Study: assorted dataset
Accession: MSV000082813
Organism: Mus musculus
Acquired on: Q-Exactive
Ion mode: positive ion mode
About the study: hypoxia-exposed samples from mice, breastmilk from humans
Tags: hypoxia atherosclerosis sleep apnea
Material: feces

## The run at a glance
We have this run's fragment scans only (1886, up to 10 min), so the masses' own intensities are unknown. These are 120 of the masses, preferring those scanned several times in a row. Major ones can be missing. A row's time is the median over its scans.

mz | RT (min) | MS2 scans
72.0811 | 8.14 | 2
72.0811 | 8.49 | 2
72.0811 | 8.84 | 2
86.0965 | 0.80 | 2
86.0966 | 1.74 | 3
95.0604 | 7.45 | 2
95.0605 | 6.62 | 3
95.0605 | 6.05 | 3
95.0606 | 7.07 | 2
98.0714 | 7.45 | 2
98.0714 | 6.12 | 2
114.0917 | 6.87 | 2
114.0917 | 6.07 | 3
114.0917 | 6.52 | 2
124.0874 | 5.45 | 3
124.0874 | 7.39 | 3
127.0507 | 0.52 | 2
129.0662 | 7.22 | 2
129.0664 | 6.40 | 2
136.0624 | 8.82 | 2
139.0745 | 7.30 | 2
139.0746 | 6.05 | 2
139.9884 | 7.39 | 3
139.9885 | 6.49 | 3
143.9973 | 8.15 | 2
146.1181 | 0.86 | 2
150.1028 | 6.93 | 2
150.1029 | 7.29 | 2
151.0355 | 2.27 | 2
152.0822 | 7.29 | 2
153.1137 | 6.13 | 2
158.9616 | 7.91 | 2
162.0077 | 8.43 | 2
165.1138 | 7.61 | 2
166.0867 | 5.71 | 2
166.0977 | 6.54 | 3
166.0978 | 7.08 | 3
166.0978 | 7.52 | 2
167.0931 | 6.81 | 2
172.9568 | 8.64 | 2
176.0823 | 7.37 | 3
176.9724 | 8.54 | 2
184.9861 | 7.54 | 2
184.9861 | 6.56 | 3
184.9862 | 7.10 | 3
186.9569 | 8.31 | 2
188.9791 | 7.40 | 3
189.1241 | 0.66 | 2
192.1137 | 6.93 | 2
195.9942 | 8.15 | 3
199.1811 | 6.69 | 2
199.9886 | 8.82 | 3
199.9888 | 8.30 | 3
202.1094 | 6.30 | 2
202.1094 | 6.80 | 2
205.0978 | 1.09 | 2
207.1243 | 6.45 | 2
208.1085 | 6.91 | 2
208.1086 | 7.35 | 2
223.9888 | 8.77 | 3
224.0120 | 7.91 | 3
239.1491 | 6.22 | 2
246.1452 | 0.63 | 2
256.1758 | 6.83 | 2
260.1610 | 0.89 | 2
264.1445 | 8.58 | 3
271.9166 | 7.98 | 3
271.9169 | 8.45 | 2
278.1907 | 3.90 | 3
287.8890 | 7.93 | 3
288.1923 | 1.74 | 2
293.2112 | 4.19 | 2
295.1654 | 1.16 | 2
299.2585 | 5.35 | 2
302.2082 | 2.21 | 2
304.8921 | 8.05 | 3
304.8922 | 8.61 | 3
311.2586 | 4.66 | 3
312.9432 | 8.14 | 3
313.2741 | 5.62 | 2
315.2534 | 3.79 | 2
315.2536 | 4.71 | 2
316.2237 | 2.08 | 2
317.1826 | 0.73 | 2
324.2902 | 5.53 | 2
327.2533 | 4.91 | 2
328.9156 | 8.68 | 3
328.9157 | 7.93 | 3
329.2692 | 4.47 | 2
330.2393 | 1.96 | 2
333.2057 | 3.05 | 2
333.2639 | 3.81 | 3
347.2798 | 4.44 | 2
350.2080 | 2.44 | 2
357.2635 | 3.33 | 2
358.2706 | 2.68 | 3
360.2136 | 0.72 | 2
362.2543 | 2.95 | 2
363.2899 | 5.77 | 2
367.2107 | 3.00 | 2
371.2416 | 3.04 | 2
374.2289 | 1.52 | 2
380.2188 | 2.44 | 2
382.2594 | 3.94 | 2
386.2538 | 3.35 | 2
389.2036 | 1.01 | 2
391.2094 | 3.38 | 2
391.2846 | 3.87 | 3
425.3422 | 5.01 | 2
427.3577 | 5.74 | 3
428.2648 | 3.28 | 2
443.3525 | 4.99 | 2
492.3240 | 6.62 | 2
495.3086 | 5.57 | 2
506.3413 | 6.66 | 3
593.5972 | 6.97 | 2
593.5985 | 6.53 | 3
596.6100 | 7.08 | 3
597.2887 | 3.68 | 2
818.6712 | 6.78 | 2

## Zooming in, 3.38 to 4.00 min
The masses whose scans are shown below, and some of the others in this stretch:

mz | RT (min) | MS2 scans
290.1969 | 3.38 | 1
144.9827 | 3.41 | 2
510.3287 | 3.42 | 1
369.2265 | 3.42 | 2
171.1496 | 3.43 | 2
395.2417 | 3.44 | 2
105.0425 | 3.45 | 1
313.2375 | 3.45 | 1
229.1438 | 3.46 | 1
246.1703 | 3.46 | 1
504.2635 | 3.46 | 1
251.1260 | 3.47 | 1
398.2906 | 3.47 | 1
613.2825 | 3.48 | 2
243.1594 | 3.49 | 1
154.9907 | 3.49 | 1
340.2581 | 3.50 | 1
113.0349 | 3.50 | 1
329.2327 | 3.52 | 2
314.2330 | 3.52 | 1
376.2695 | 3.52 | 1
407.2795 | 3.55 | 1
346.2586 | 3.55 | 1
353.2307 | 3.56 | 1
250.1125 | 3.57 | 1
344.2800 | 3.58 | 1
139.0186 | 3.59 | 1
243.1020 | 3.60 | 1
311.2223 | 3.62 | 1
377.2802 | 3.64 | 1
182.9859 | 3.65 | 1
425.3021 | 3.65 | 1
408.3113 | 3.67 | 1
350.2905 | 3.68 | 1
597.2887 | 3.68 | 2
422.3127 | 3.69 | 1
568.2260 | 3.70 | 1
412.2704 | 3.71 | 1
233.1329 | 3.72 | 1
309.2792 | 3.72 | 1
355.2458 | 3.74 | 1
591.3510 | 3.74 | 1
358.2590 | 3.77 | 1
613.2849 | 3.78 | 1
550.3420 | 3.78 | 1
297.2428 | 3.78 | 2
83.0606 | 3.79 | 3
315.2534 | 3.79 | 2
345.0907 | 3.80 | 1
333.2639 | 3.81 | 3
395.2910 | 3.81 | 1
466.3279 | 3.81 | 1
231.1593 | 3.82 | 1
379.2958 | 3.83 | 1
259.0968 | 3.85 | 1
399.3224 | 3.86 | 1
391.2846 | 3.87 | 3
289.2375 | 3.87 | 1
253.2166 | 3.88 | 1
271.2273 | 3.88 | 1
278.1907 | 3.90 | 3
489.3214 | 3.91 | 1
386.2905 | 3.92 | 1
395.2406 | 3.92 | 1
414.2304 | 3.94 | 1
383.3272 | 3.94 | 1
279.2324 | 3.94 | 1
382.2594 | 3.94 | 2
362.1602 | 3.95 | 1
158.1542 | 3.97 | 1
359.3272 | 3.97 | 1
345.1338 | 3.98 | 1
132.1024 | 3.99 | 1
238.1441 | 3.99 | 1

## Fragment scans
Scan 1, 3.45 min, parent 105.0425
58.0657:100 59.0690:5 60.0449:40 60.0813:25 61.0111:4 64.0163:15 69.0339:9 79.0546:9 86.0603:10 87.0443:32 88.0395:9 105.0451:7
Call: Composition C4H6N2Na+; not identified further. Another ion of the same compound would help confirm this. Some main peaks are unassigned, so the spectrum may be mixed.

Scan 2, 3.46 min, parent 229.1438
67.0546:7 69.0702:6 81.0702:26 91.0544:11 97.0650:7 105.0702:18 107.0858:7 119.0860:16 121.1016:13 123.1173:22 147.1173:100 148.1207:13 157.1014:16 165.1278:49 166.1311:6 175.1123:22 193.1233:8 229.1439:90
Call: Tentative: FA 12:2;O2 (C12H20O4, [M+H]+). Only the carbons, unsaturation and extra oxygens of the chain are known.
Assigned peaks:
- 67.0546: C5H7+
- 69.0702: C5H9+
- 81.0702: C6H9+
- 91.0544: C7H7+
- 97.0650: C6H9O+
- 105.0702: C8H9+
- 107.0858: C8H11+
- 119.0860: C9H11+
- 121.1016: C9H13+
- 123.1173: C9H15+
- 147.1173: C11H15+
- 157.1014: C12H13+
- 165.1278: C11H17O+
- 175.1123: C12H15O+
- 193.1233: C12H17O2+
- 229.1439: precursor

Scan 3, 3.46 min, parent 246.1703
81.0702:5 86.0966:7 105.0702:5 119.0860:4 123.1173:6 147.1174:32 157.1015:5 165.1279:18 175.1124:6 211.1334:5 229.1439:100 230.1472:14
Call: Comes out with scan 2, and together they fit one molecule, C12H20O4, as [M+H]+ there and [M+NH4]+ here. The ion is then C12H24NO4+.
Assigned peaks:
- 81.0702: C6H9+
- 105.0702: C8H9+
- 119.0860: C9H11+
- 123.1173: C9H15+
- 147.1174: C11H15+
- 157.1015: C12H13+
- 165.1279: C11H17O+
- 175.1124: C12H15O+
- 211.1334: C12H19O3+
- 229.1439: C12H21O4+

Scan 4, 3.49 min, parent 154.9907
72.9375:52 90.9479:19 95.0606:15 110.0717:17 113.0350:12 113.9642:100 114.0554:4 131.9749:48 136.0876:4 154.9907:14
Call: Likely inorganic or metal-containing ion.

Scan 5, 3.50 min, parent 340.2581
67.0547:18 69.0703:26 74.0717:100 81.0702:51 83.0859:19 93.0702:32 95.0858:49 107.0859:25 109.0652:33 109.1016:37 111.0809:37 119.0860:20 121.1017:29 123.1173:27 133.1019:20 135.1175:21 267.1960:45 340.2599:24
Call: Small ions: 135.1175 C10H15+, 133.1019 C10H13+, 123.1173 C9H15+, 121.1017 C9H13+, 119.0860 C9H11+, 111.0809 C7H11O+, 109.1016 C8H13+, 109.0652 C7H9O+, 107.0859 C8H11+, 95.0858 C7H11+, 93.0702 C7H9+, 83.0859 C6H11+, 81.0702 C6H9+, 74.0717 C2H8N3+, 69.0703 C5H9+, 67.0547 C5H7+.

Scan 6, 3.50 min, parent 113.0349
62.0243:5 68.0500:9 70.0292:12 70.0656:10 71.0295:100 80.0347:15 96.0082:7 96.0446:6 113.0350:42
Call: C4H5N2O2+; most likely C4H4N2O2 as [M+H]+. No structure assigned. Some main peaks are unassigned, so the spectrum may be mixed.

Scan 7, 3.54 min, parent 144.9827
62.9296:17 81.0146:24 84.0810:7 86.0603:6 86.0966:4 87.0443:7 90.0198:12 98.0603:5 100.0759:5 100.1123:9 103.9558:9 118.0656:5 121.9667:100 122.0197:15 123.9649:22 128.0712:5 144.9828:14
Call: Likely inorganic or metal-containing ion. A better scan would help confirm this.

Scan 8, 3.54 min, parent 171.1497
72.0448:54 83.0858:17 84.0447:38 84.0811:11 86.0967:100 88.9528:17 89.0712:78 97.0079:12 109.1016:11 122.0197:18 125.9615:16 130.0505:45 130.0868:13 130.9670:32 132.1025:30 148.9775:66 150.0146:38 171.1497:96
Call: C9H19N2O+; most likely C9H18N2O as [M+H]+. No structure assigned. A better scan would help confirm this.
Assigned peaks:
- 72.0448: C3H6NO+
- 83.0858: C6H11+
- 84.0447: C4H6NO+
- 84.0811: C5H10N+
- 86.0967: C5H12N+
- 89.0712: C3H9N2O+
- 109.1016: C8H13+
- 171.1497: precursor

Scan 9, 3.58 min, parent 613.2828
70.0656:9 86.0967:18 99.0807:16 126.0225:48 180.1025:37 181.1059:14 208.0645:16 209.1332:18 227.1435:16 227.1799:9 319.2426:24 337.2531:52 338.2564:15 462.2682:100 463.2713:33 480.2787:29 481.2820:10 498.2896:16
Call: Composition C26H49N2O10S2+; not identified further.
Assigned peaks:
- 70.0656: C4H8N+
- 86.0967: C5H12N+
- 99.0807: C6H11O+
- 126.0225: C2H8NO3S+
- 180.1025: C10H14NO2+
- 208.0645: C7H14NO4S+
- 227.1435: C16H19O+
- 227.1799: C17H23+

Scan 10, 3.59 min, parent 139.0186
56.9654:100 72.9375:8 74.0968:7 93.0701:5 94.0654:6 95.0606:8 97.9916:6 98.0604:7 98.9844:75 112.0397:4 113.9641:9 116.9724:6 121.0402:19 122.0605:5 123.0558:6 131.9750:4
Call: Unknown.

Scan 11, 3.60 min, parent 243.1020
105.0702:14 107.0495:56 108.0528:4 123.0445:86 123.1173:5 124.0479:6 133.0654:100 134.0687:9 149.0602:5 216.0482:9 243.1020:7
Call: [M+H]+ of Equol (C15H14O3); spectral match. Oc1ccc(C2COc3cc(O)ccc3C2)cc1.
Assigned peaks:
- 105.0702: C8H9+
- 107.0495: C7H7O+ hydroxybenzyl
- 123.0445: C7H7O2+
- 133.0654: C9H9O+
- 149.0602: C9H9O2+ (piece *C1COc2cc(O)ccc2C1)
- 243.1020: precursor

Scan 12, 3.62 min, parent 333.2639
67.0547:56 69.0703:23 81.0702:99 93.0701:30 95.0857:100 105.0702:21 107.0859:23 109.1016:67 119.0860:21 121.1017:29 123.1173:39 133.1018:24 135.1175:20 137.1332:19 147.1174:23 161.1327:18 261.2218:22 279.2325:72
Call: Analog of 13,14-dihydro Prostaglandin F1-alpha (CCCCCC(O)CCC1C(O)CC(O)C1CCCCCCC(=O)O); mass difference -26.0157, -C2H2. Formula C18H36O5, [M+H]+. Reads as C2H2 fewer. The link is tentative.
Assigned peaks:
- 67.0547: C5H7+
- 69.0703: C5H9+
- 81.0702: C6H9+
- 93.0701: C7H9+
- 95.0857: C7H11+
- 105.0702: C8H9+
- 107.0859: C8H11+
- 109.1016: C8H13+
- 119.0860: C9H11+
- 121.1017: C9H13+
- 123.1173: C9H15+
- 133.1018: C10H13+
- 135.1175: C10H15+
- 137.1332: C10H17+
- 147.1174: C11H15+
- 161.1327: C12H17+
- 261.2218: C18H29O+
- 279.2325: C18H31O2+

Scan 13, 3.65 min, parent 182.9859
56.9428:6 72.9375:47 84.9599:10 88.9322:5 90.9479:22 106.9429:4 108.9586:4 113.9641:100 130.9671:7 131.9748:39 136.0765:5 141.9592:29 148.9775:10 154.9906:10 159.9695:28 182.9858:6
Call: Likely inorganic or metal-containing ion.

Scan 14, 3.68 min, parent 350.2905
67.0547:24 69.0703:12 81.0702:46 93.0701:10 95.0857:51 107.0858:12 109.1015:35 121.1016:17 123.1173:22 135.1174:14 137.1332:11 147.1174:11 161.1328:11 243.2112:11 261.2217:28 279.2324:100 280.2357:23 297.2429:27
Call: C18H40NO5+; most likely C18H36O5 as [M+NH4]+. No structure assigned.
Assigned peaks:
- 67.0547: C5H7+
- 69.0703: C5H9+
- 81.0702: C6H9+
- 93.0701: C7H9+
- 95.0857: C7H11+
- 107.0858: C8H11+
- 109.1015: C8H13+
- 121.1016: C9H13+
- 123.1173: C9H15+
- 135.1174: C10H15+
- 137.1332: C10H17+
- 147.1174: C11H15+
- 161.1328: C12H17+
- 261.2217: C18H29O+
- 279.2324: C18H31O2+
- 297.2429: C18H33O3+
Structure candidates for C18H36O5 [M+NH4]+, most likely first:
- 19% Isophloionolic acid, O=C(O)CCCCCCCC(O)C(O)CCCCCCCCO
- 81% other

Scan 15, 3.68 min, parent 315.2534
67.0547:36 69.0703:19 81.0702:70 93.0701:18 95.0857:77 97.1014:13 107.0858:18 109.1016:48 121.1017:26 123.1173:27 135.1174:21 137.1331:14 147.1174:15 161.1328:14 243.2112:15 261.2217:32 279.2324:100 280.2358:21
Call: Appears at about the same time as scan 12, and the two masses fit one molecule, C18H36O5, as [M+H]+ there and [M+H-H2O]+ here. The ion is then C18H35O4+.
Assigned peaks:
- 67.0547: C5H7+
- 69.0703: C5H9+
- 81.0702: C6H9+
- 93.0701: C7H9+
- 95.0857: C7H11+
- 97.1014: C7H13+
- 107.0858: C8H11+
- 109.1016: C8H13+
- 121.1017: C9H13+
- 123.1173: C9H15+
- 135.1174: C10H15+
- 137.1331: C10H17+
- 147.1174: C11H15+
- 161.1328: C12H17+
- 243.2112: C18H27+
- 261.2217: C18H29O+
- 279.2324: C18H31O2+
Structure candidates for C18H34O4 [M+H]+, most likely first:
- 10% 18-hydroxy-(9,10)-epoxy-octadecanoate, O=C(O)CCCCCCCC1OC1CCCCCCCCO
- 90% other

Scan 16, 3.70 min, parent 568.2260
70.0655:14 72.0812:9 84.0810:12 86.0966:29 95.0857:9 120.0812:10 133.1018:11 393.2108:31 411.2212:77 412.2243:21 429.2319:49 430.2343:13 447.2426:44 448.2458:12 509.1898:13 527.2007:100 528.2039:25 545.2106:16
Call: Small ions: 133.1018 C10H13+, 120.0812 C8H10N+, 95.0857 C7H11+, 86.0966 C5H12N+, 84.0810 C5H10N+, 72.0812 C4H10N+, 70.0655 C4H8N+. Possible markers: 86.0966 (leucine or isoleucine immonium).

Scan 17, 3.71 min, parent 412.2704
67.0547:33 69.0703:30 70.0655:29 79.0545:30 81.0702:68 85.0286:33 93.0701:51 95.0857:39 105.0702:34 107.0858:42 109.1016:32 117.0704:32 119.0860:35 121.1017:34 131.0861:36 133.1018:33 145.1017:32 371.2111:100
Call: Composition C22H38NO6+; not identified further.
Assigned peaks:
- 67.0547: C5H7+
- 69.0703: C5H9+
- 79.0545: C6H7+
- 81.0702: C6H9+
- 85.0286: C4H5O2+
- 93.0701: C7H9+
- 95.0857: C7H11+
- 105.0702: C8H9+
- 107.0858: C8H11+
- 109.1016: C8H13+
- 117.0704: C9H9+
- 119.0860: C9H11+
- 121.1017: C9H13+
- 131.0861: C10H11+
- 133.1018: C10H13+
- 145.1017: C11H13+

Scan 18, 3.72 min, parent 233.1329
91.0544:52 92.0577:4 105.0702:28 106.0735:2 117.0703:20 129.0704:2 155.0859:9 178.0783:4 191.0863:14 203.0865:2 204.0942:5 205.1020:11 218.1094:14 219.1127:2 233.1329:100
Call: Composition C18H17+; not identified further.
Assigned peaks:
- 91.0544: C7H7+
- 105.0702: C8H9+
- 117.0703: C9H9+
- 129.0704: C10H9+
- 155.0859: C12H11+
- 191.0863: C15H11+
- 203.0865: C16H11+
- 205.1020: C16H13+
- 218.1094: C17H14+•
- 233.1329: precursor

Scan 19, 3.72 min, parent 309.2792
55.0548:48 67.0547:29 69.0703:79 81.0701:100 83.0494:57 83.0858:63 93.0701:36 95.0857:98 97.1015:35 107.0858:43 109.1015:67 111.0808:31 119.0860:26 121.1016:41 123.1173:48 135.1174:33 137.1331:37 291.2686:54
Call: Neutral losses: H2O to 291.2686. Small ions: 137.1331 C10H17+, 135.1174 C10H15+, 123.1173 C9H15+, 121.1016 C9H13+, 111.0808 C7H11O+, 109.1015 C8H13+, 107.0858 C8H11+, 97.1015 C7H13+, 95.0857 C7H11+, 93.0701 C7H9+, 83.0858 C6H11+, 83.0494 C5H7O+, 81.0701 C6H9+, 69.0703 C5H9+, 67.0547 C5H7+, 55.0548 C4H7+.

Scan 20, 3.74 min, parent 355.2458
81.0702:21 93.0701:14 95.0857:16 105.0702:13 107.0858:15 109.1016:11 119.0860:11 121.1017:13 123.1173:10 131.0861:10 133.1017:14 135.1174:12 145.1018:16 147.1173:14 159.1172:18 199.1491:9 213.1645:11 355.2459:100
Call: Comes out with scan 12, and the two masses fit one molecule, C18H36O5, as [M+H]+ there and [M+Na]+ here. Going by this scan only: Small ions: 159.1172 C12H15+, 147.1173 C11H15+, 145.1018 C11H13+, 135.1174 C10H15+, 133.1017 C10H13+, 131.0861 C10H11+, 123.1173 C9H15+, 121.1017 C9H13+, 119.0860 C9H11+, 109.1016 C8H13+, 107.0858 C8H11+, 105.0702 C8H9+, 95.0857 C7H11+, 93.0701 C7H9+, 81.0702 C6H9+.

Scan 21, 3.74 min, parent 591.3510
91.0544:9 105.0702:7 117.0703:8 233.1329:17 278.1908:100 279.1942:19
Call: Small ions: 117.0703 C9H9+, 105.0702 C8H9+, 91.0544 C7H7+.

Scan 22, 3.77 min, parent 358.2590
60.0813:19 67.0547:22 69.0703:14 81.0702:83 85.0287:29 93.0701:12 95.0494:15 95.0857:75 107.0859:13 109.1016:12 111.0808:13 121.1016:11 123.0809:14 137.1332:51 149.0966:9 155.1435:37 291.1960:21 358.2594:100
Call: C19H36NO5+; most likely C19H35NO5 as [M+H]+. No structure assigned.
Assigned peaks:
- 60.0813: C3H10N+
- 67.0547: C5H7+
- 69.0703: C5H9+
- 81.0702: C6H9+
- 85.0287: C4H5O2+
- 93.0701: C7H9+
- 95.0494: C6H7O+
- 95.0857: C7H11+
- 107.0859: C8H11+
- 109.1016: C8H13+
- 111.0808: C7H11O+
- 121.1016: C9H13+
- 123.0809: C8H11O+
- 137.1332: C10H17+
- 149.0966: C10H13O+
- 155.1435: C10H19O+
- 291.1960: C18H27O3+
- 358.2594: precursor
Structure candidates for C19H35NO5 [M+H]+, most likely first:
- 8% CCCCCCC=CCC(O)CC(=O)OC(CCC(=O)[O-])[N+](C)(C)C (in silico)
- 92% other

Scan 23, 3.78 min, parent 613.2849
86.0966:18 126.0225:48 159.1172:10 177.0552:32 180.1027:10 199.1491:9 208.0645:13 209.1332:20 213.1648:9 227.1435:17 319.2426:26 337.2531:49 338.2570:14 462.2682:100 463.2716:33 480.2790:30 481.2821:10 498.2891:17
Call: Composition C26H49N2O10S2+; not identified further. Likely class: Steroids and steroid derivatives.
Assigned peaks:
- 86.0966: C5H12N+
- 126.0225: C2H8NO3S+
- 159.1172: C12H15+
- 177.0552: C10H9O3+
- 180.1027: C10H14NO2+
- 199.1491: C15H19+
- 208.0645: C7H14NO4S+
- 213.1648: C16H21+
- 227.1435: C16H19O+

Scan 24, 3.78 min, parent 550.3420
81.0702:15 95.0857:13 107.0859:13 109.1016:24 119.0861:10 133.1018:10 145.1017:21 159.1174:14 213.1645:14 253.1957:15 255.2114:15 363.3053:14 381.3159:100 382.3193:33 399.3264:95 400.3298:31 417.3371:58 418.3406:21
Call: C27H52NO8S+; most likely C27H48O8S as [M+NH4]+. No structure assigned.

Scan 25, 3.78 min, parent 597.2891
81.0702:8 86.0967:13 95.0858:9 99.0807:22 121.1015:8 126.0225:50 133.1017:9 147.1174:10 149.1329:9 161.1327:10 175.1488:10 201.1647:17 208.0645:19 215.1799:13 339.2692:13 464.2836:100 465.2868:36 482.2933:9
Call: Composition C26H49N2O9S2+; not identified further.
Assigned peaks:
- 81.0702: C6H9+
- 86.0967: C5H12N+
- 95.0858: C7H11+
- 99.0807: C6H11O+
- 121.1015: C9H13+
- 126.0225: C2H8NO3S+
- 133.1017: C10H13+
- 147.1174: C11H15+
- 149.1329: C11H17+
- 161.1327: C12H17+
- 175.1488: C13H19+
- 201.1647: C15H21+
- 208.0645: C7H14NO4S+
- 215.1799: C16H23+
- 339.2692: C24H35O+

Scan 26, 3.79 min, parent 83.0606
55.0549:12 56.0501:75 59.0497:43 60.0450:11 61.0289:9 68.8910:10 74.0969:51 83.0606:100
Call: Tentatively Fomepizole, Cc1cn[nH]c1 (C4H6N2, [M+H]+).

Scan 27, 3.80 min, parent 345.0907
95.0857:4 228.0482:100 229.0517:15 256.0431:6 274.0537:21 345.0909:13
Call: C17H17N2O4S+; most likely C17H16N2O4S as [M+H]+. No structure assigned. A better scan would help confirm this.
Assigned peaks:
- 95.0857: C7H11+
- 228.0482: C13H10NOS+
- 256.0431: C14H10NO2S+
- 274.0537: C14H12NO3S+
- 345.0909: precursor

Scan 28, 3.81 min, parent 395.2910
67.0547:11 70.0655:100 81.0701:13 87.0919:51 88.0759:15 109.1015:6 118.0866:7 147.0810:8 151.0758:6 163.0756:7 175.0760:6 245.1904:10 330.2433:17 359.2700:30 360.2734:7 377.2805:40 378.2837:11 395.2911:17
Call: C22H39N2O4+; most likely C22H38N2O4 as [M+H]+. No structure assigned.
Assigned peaks:
- 67.0547: C5H7+
- 70.0655: C4H8N+
- 81.0701: C6H9+
- 87.0919: C4H11N2+
- 88.0759: C4H10NO+
- 109.1015: C8H13+
- 118.0866: C5H12NO2+
- 147.0810: C10H11O+
- 151.0758: C9H11O2+
- 163.0756: C10H11O2+
- 175.0760: C11H11O2+
- 245.1904: C17H25O+
- 330.2433: C21H32NO2+
- 359.2700: C22H35N2O2+
- 377.2805: C22H37N2O3+
- 395.2911: precursor

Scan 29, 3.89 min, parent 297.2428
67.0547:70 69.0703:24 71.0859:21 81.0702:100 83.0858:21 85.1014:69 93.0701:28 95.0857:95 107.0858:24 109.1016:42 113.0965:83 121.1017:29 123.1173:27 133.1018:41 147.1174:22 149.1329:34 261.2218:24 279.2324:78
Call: This mass peaks at the same time as that of scan 12, and the two masses fit one molecule, C18H36O5, as [M+H]+ there and [M+H-2H2O]+ here. That would make the ion C18H33O3+.
Assigned peaks:
- 67.0547: C5H7+
- 69.0703: C5H9+
- 71.0859: C5H11+
- 81.0702: C6H9+
- 83.0858: C6H11+
- 85.1014: C6H13+
- 93.0701: C7H9+
- 95.0857: C7H11+
- 107.0858: C8H11+
- 109.1016: C8H13+
- 113.0965: C7H13O+
- 121.1017: C9H13+
- 123.1173: C9H15+
- 133.1018: C10H13+
- 147.1174: C11H15+
- 149.1329: C11H17+
- 261.2218: C18H29O+
- 279.2324: C18H31O2+

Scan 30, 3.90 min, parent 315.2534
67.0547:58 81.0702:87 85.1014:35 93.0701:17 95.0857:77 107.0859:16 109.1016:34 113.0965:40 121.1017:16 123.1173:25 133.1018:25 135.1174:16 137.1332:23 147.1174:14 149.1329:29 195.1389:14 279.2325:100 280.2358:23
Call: This mass peaks at the same time as that of scan 12, and together they fit one molecule, C18H36O5, as [M+H]+ there and [M+H-H2O]+ here. The ion is then C18H35O4+.
Assigned peaks:
- 67.0547: C5H7+
- 81.0702: C6H9+
- 85.1014: C6H13+
- 93.0701: C7H9+
- 95.0857: C7H11+
- 107.0859: C8H11+
- 109.1016: C8H13+
- 113.0965: C7H13O+
- 121.1017: C9H13+
- 123.1173: C9H15+
- 133.1018: C10H13+
- 135.1174: C10H15+
- 137.1332: C10H17+
- 147.1174: C11H15+
- 149.1329: C11H17+
- 279.2325: C18H31O2+

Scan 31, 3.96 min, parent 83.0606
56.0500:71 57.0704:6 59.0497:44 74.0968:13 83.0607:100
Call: Tentatively Fomepizole, Cc1cn[nH]c1 (C4H6N2, [M+H]+).
Assigned peaks:
- 56.0500: C3H6N+
- 83.0607: precursor
Structure candidates for C4H6N2 [M+H]+, most likely first:
- 62% Fomepizole, Cc1cn[nH]c1
- 6% 4-methylimidazole, Cc1cnc[nH]1
- 32% other

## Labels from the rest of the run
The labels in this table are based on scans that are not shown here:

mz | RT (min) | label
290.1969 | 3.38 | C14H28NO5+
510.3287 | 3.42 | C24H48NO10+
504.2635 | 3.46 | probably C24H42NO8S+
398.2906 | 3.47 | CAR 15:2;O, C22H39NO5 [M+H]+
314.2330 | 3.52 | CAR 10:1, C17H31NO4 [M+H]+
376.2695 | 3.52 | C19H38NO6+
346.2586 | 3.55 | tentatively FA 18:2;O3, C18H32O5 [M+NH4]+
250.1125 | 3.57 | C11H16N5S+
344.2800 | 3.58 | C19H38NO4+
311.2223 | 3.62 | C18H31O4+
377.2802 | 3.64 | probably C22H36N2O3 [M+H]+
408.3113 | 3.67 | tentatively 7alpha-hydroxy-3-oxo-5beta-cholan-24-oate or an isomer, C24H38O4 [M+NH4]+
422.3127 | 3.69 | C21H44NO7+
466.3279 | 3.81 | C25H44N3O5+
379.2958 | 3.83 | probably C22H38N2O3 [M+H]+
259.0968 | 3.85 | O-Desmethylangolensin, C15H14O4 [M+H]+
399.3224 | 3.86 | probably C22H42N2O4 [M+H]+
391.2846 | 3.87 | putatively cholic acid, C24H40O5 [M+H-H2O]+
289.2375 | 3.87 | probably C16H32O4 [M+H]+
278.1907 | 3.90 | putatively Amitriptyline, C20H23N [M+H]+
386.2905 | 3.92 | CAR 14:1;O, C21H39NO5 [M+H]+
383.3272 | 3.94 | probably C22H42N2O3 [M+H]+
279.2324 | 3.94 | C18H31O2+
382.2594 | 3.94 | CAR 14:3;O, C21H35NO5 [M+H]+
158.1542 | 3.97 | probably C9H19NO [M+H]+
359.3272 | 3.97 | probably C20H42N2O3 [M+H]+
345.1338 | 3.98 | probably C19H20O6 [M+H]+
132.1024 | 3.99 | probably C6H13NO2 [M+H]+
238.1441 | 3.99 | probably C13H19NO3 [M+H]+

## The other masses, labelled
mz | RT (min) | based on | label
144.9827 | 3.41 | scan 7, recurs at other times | probably an inorganic or metal-containing ion (perhaps background, or a peak's tail)
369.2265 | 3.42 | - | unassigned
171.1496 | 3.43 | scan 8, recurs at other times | probably C9H18N2O [M+H]+ (perhaps background, or a peak's tail)
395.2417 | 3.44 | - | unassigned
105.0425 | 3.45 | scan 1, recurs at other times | probably C4H6N2Na+ (the spectrum may be mixed) (perhaps background, or a peak's tail)
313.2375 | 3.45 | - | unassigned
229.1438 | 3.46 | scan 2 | tentatively FA 12:2;O2 or an isomer, C12H20O4 [M+H]+
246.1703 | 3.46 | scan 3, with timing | probably [M+NH4]+ of the molecule that gives 229.1438 (tentatively FA 12:2;O2 or an isomer)
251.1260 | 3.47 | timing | probably [M+Na]+ of the molecule that gives 229.1438 (tentatively FA 12:2;O2 or an isomer)
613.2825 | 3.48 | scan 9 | C26H49N2O10S2+
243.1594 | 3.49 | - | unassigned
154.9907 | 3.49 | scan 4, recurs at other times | probably an inorganic or metal-containing ion (perhaps background, or a peak's tail)
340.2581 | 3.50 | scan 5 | unassigned
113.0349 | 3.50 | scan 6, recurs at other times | probably C4H4N2O2 [M+H]+ (the spectrum may be mixed) (perhaps background, or a peak's tail)
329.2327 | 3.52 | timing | probably [M+H]+ of the molecule that gives 346.2586 (tentatively FA 18:2;O3)
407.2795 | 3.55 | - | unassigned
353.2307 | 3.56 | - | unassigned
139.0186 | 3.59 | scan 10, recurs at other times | unassigned (perhaps background, or a peak's tail)
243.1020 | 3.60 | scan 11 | putatively Equol, C15H14O3 [M+H]+
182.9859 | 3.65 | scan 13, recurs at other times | probably an inorganic or metal-containing ion (perhaps background, or a peak's tail)
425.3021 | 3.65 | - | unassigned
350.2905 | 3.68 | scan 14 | probably C18H36O5 [M+NH4]+
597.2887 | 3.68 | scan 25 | C26H49N2O9S2+
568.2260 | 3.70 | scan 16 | unassigned
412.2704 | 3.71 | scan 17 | C22H38NO6+
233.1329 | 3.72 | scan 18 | C18H17+
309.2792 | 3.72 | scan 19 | unassigned
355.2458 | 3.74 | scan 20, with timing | probably [M+Na]+ of the molecule that gives 333.2639 (C18H36O5)
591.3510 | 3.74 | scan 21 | unassigned
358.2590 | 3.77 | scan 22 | probably C19H35NO5 [M+H]+
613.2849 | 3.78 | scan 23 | C26H49N2O10S2+
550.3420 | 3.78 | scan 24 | probably C27H48O8S [M+NH4]+
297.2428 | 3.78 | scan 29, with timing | probably [M+H-2H2O]+ of the molecule that gives 333.2639 (C18H36O5)
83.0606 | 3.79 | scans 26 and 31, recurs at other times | tentatively Fomepizole, C4H6N2 [M+H]+ (perhaps background, or a peak's tail)
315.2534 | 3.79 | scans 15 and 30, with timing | probably [M+H-H2O]+ of the molecule that gives 333.2639 (C18H36O5)
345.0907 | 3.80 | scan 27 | probably C17H16N2O4S [M+H]+
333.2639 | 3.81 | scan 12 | probably C18H36O5 [M+H]+
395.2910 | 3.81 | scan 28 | probably C22H38N2O4 [M+H]+
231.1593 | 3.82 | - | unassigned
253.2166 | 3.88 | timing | probably [M+H-2H2O]+ of the molecule that gives 289.2375 (C16H32O4)
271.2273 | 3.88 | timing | probably [M+H-H2O]+ of the molecule that gives 289.2375 (C16H32O4)
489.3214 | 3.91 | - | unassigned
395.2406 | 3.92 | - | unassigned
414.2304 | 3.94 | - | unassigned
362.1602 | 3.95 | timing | probably [M+NH4]+ of the molecule that gives 345.1338 (C19H20O6)

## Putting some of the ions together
- At 3.46 min, 3 masses probably come from one molecule, tentatively FA 12:2;O2 or an isomer (C12H20O4): 229.1438 [M+H]+, 251.1260 [M+Na]+ and 246.1703 [M+NH4]+.
- At 3.55 min, 2 masses probably come from one molecule, tentatively FA 18:2;O3 (C18H32O5): 346.2586 [M+NH4]+ and 329.2327 [M+H]+.
- At 3.81 min, 4 masses probably come from one molecule, C18H36O5: 333.2639 [M+H]+, 355.2458 [M+Na]+, 315.2534 [M+H-H2O]+ and 297.2428 [M+H-2H2O]+.
- At 3.87 min, 3 masses probably come from one molecule, C16H32O4: 289.2375 [M+H]+, 271.2273 [M+H-H2O]+ and 253.2166 [M+H-2H2O]+.
- At 3.98 min, 2 masses probably come from one molecule, C19H20O6: 345.1338 [M+H]+ and 362.1602 [M+NH4]+.